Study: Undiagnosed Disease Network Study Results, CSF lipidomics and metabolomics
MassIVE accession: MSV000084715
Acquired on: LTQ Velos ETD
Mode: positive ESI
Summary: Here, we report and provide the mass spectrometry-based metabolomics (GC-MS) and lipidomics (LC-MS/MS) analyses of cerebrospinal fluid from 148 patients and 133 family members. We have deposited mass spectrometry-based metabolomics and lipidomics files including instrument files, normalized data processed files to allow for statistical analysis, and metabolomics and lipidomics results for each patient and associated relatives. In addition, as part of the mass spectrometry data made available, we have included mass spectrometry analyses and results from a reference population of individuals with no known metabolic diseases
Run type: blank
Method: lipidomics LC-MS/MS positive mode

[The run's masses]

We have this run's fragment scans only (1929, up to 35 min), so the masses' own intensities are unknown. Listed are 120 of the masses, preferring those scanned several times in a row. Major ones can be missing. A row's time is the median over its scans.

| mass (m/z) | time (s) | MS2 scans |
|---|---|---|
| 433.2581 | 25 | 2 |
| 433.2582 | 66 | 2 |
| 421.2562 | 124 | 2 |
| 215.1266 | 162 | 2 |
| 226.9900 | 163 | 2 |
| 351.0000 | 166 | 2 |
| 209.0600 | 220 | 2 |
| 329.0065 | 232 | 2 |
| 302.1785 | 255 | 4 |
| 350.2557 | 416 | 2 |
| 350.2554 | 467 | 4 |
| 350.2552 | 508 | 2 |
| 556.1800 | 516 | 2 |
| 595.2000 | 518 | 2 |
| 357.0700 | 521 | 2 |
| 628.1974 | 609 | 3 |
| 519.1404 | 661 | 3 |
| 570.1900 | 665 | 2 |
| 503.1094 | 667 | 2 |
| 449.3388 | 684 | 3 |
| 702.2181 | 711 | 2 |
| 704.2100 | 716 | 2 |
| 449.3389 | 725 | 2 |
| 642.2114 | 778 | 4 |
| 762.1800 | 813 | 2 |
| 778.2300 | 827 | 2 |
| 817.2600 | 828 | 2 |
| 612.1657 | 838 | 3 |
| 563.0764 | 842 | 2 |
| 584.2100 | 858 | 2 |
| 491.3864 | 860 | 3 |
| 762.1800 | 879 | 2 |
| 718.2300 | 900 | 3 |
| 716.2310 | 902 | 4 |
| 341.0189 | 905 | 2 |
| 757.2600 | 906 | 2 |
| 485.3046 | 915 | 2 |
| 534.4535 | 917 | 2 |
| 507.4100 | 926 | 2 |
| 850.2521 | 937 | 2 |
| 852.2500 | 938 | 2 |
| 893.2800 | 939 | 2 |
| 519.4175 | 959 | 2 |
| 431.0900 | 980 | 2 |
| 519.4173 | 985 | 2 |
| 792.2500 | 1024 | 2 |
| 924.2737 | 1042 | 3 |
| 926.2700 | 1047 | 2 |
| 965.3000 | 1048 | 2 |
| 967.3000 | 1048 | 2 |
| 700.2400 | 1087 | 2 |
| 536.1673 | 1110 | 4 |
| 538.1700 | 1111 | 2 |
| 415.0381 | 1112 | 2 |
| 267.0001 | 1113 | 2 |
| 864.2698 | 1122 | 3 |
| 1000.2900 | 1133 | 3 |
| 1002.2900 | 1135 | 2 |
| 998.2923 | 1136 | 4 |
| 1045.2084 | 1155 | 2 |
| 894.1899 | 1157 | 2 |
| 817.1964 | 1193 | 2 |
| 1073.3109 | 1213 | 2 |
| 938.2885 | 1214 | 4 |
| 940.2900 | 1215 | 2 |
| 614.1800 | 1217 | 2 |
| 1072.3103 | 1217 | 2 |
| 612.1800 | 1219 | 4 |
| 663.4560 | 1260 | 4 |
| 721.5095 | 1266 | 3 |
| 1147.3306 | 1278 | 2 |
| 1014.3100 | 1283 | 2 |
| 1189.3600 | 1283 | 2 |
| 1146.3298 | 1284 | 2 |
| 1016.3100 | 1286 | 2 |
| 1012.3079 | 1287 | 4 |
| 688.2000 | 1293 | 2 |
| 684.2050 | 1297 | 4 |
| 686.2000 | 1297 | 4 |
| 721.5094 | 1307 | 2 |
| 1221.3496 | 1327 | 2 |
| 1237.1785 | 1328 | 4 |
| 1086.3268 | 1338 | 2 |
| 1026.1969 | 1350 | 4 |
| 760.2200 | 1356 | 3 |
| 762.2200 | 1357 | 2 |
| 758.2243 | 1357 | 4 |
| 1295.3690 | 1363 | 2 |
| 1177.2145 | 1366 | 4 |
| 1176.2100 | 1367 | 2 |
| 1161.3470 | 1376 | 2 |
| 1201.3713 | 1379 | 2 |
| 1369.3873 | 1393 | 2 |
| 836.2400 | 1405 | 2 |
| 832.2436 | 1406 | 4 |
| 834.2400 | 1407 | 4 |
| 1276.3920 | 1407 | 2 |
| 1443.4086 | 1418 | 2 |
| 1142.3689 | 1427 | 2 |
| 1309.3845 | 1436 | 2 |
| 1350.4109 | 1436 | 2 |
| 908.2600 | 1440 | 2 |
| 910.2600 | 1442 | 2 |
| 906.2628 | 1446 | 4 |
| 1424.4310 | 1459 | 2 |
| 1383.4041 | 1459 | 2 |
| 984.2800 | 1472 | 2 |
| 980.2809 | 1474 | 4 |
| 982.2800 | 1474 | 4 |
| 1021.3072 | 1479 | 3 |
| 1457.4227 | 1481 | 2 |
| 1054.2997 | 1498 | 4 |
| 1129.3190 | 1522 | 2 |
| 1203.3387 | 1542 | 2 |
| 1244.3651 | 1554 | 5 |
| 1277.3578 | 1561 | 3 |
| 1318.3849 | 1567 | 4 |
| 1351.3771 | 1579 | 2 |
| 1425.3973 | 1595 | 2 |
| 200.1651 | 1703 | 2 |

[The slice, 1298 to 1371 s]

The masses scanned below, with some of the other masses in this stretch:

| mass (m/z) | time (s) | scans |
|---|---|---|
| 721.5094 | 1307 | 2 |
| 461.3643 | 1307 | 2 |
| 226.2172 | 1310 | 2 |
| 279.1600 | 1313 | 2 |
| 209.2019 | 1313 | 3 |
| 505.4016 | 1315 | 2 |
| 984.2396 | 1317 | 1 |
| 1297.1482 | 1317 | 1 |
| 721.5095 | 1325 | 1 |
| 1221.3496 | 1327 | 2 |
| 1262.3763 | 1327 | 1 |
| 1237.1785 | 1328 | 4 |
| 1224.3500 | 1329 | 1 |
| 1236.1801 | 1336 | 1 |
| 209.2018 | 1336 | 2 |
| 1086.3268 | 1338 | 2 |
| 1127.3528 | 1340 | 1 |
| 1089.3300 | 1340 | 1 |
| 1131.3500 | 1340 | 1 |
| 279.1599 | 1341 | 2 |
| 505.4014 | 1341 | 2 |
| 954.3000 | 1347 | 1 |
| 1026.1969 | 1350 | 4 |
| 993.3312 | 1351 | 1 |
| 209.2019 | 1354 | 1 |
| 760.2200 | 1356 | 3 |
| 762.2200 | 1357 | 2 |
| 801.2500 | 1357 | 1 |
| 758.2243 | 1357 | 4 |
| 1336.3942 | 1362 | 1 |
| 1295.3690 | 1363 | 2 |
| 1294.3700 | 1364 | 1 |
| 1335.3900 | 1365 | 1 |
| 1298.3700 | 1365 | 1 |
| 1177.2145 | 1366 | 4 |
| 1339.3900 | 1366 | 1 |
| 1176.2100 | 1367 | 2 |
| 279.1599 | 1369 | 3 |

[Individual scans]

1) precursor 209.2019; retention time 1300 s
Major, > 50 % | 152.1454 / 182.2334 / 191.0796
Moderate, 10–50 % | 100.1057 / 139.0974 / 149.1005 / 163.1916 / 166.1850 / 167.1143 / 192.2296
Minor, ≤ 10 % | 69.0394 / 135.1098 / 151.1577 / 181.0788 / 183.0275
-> Composition C13H25N2+; not identified further. A better scan would help confirm this.

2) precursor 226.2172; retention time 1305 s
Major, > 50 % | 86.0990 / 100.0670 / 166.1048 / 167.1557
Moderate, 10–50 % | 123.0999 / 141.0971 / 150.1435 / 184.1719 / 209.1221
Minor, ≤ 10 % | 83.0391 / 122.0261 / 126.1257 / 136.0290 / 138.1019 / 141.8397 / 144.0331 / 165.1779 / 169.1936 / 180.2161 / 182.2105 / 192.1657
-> Precursor loses C3H6 to 184.1719. Fragments with one fitting formula: 169.1936 C12H25+, 167.1557 C10H19N2+.

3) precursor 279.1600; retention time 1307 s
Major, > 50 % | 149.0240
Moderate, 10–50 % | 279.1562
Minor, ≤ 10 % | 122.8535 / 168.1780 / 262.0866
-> Likely formula C16H22O4 ([M+H]+, ion C16H23O4+). (p = 0.76). Class: Benzene and substituted derivatives.
Peaks:
  149.0240 C8H5O3+ (C8H18O lost)
  279.1562 C16H23O4+ (precursor)
Chance of each structure for C16H22O4 [M+H]+:
  Dibutyl phthalate, CCCCOC(=O)c1ccccc1C(=O)OCCCC: 0.26
  Diisobutyl phthalate, CC(C)COC(=O)c1ccccc1C(=O)OCC(C)C: 0.05
  Octyl hydrogen phthalate, CCCCCCCCOC(=O)c1ccccc1C(=O)O: 0.05
  none of these: 0.64

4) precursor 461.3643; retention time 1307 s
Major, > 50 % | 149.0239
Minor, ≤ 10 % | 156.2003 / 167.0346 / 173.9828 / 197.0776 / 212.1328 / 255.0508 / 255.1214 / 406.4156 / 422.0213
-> Likely formula C29H48O4 ([M+H]+, ion C29H49O4+). (p = 0.98). Class: Benzene and substituted derivatives.
Peaks:
  149.0239 C8H5O3+
Chance of each structure for C29H48O4 [M+H]+:
  1-O-decyl 2-O-undecyl benzene-1,2-dicarboxylate, CCCCCCCCCCCOC(=O)c1ccccc1C(=O)OCCCCCCCCCC: 0.23
  2-henicosoxycarbonylbenzoic acid, CCCCCCCCCCCCCCCCCCCCCOC(=O)c1ccccc1C(=O)O: 0.11
  none of these: 0.66

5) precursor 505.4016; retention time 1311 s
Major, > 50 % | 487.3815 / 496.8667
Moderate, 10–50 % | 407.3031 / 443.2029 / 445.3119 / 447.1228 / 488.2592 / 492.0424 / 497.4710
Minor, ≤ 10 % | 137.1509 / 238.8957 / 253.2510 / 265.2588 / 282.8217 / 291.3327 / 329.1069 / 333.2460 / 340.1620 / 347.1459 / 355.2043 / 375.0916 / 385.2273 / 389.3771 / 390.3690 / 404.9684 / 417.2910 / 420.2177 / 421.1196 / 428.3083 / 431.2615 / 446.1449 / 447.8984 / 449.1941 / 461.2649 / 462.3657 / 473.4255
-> Tentative composition C30H53N2O4+. A better scan would help confirm this.

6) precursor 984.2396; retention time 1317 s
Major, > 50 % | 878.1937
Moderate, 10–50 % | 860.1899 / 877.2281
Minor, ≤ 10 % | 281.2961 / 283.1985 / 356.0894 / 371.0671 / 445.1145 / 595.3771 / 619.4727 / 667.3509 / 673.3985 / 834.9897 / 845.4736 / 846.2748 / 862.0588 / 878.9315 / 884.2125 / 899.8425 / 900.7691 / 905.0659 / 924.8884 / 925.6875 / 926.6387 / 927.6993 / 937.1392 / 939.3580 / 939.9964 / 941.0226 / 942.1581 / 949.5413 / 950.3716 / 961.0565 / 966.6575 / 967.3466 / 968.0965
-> Likely siloxane background ion. A better scan would help confirm this. (p = 0.93)

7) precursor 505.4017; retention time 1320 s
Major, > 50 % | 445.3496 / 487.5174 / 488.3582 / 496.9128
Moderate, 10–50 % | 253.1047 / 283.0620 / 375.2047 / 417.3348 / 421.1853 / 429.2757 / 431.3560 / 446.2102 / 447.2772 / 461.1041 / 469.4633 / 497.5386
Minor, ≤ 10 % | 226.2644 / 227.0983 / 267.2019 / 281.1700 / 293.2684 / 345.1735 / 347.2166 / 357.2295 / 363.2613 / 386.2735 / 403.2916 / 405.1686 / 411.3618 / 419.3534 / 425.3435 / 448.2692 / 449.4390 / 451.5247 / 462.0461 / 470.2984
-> Tentative composition C30H53N2O4+. A better scan would help confirm this.

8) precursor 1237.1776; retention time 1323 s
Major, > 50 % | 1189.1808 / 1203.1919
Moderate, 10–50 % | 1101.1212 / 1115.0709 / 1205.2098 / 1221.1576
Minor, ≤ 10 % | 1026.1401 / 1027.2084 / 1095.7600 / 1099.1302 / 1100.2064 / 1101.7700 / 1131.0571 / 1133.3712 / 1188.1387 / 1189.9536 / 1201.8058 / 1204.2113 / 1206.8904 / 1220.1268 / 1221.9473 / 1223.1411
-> Precursor loses H2S to 1203.1919, CH4S to 1189.1808.

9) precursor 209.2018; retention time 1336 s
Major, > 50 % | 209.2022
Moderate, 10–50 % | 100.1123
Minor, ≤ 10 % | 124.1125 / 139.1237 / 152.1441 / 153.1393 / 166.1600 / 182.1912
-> Likely formula C13H24N2 ([M+H]+, ion C13H25N2+). (p = 0.82).
Peaks:
  100.1123 C6H14N+ (C7H11N lost)
  124.1125 C8H14N+ (C5H11N lost)
  139.1237 C8H15N2+ (C5H10 lost)
  152.1441 C10H18N+ (C3H7N lost)
  153.1393 C9H17N2+ (C4H8 lost)
  166.1600 C11H20N+ (C2H5N lost)
  182.1912 C12H24N+ (HCN lost)
  209.2022 C13H25N2+ (precursor)

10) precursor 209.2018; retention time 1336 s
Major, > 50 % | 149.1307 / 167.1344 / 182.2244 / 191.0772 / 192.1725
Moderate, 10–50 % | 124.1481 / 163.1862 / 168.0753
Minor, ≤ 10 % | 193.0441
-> Composition C13H25N2+; not identified further. A better scan would help confirm this.

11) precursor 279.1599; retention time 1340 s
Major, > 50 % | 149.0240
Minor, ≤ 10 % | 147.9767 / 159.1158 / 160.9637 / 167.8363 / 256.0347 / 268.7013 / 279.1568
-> Likely formula C16H22O4 ([M+H]+, ion C16H23O4+). (p = 0.82). Class: Benzene and substituted derivatives.
Peaks:
  149.0240 C8H5O3+ (C8H18O lost)
  279.1568 C16H23O4+ (precursor)
Chance of each structure for C16H22O4 [M+H]+:
  Diisobutyl phthalate, CC(C)COC(=O)c1ccccc1C(=O)OCC(C)C: 0.15
  Dibutyl phthalate, CCCCOC(=O)c1ccccc1C(=O)OCCCC: 0.06
  Octyl hydrogen phthalate, CCCCCCCCOC(=O)c1ccccc1C(=O)O: 0.05
  none of these: 0.74

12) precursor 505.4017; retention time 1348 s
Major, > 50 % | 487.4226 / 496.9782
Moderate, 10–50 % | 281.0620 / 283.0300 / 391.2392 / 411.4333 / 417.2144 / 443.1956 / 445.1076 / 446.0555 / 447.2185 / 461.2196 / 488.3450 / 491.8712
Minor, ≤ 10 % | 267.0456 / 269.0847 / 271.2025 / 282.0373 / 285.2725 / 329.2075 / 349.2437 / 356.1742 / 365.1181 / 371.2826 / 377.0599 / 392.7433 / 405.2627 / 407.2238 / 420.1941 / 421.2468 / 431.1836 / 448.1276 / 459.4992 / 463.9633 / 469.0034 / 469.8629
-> Tentative composition C30H53N2O4+. A better scan would help confirm this.

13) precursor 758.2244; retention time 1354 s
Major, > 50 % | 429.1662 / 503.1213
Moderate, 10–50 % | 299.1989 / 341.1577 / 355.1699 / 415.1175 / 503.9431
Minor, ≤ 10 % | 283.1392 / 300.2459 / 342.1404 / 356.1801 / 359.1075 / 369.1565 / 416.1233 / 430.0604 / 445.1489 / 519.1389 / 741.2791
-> Likely siloxane background ion. A better scan would help confirm this. (p = 0.93)

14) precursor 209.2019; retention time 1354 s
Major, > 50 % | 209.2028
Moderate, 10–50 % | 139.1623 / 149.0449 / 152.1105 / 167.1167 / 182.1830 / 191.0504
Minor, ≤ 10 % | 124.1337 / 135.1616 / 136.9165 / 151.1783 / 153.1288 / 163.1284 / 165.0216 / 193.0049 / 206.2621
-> Composition C13H25N2+; not identified further. A better scan would help confirm this.

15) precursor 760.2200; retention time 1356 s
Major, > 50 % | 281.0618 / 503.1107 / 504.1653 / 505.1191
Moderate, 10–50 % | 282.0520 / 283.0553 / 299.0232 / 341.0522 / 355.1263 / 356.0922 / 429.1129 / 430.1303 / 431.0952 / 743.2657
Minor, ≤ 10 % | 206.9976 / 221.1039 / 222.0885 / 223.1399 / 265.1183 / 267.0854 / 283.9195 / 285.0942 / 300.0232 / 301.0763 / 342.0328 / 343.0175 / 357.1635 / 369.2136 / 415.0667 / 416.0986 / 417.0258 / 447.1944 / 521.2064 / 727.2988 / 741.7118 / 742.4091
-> Likely siloxane background ion. A better scan would help confirm this. (p = 0.93)

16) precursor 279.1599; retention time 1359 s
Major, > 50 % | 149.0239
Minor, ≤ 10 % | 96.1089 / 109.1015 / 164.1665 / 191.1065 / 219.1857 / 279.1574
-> [M+H]+ of C16H22O4; a weak lead is Dibutyl phthalate, CCCCOC(=O)c1ccccc1C(=O)OCCCC or something close to it. (p = 0.52). Class: Benzene and substituted derivatives.
Peaks:
  149.0239 C8H5O3+ (C8H18O lost)
  279.1574 C16H23O4+ (precursor)

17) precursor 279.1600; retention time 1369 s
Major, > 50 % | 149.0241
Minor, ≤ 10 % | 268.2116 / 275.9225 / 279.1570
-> Likely formula C16H22O4 ([M+H]+, ion C16H23O4+). (p = 0.78). Class: Benzene and substituted derivatives.
Peaks:
  149.0241 C8H5O3+ (C8H18O lost)
  279.1570 C16H23O4+ (precursor)
Chance of each structure for C16H22O4 [M+H]+:
  Dibutyl phthalate, CCCCOC(=O)c1ccccc1C(=O)OCCCC: 0.26
  Diisobutyl phthalate, CC(C)COC(=O)c1ccccc1C(=O)OCC(C)C: 0.05
  Octyl hydrogen phthalate, CCCCCCCCOC(=O)c1ccccc1C(=O)O: 0.04
  none of these: 0.65

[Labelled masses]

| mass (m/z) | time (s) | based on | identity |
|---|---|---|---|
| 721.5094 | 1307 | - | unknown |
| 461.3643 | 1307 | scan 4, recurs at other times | probably C29H48O4 [M+H]+ (perhaps background, or a peak's tail) |
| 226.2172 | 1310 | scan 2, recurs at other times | unknown (perhaps background, or a peak's tail) |
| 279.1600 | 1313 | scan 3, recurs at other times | probably C16H22O4 [M+H]+ (perhaps background, or a peak's tail) |
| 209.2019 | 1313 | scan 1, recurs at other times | probably C13H25N2+ (perhaps background, or a peak's tail) |
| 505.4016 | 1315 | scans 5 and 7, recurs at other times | tentatively C30H53N2O4+ (perhaps background, or a peak's tail) |
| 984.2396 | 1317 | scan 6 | probably a siloxane background ion |
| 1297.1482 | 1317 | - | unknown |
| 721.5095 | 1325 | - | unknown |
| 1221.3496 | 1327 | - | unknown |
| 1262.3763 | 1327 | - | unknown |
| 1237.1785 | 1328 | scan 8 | unknown |
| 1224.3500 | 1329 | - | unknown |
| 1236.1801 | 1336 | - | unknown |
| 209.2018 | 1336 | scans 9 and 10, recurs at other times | probably C13H24N2 [M+H]+ (perhaps background, or a peak's tail) |
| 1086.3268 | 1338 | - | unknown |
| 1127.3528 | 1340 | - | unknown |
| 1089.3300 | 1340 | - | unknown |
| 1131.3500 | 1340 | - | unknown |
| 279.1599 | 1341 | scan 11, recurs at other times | probably C16H22O4 [M+H]+ (perhaps background, or a peak's tail) |
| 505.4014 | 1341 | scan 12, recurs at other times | tentatively C30H53N2O4+ (perhaps background, or a peak's tail) |
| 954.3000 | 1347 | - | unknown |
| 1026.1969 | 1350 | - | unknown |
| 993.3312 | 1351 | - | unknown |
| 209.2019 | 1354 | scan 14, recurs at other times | probably C13H25N2+ (perhaps background, or a peak's tail) |
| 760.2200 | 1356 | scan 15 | probably a siloxane background ion |
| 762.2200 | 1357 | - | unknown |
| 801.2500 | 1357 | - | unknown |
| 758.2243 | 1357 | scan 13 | probably a siloxane background ion |
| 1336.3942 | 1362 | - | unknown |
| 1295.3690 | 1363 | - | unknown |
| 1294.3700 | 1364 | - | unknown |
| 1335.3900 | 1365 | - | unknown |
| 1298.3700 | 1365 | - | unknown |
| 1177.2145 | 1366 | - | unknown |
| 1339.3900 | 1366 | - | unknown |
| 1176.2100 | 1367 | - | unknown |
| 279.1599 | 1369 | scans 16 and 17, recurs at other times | tentatively Dibutyl phthalate or an isomer, C16H22O4 [M+H]+, usually a lab contaminant (perhaps background, or a peak's tail) |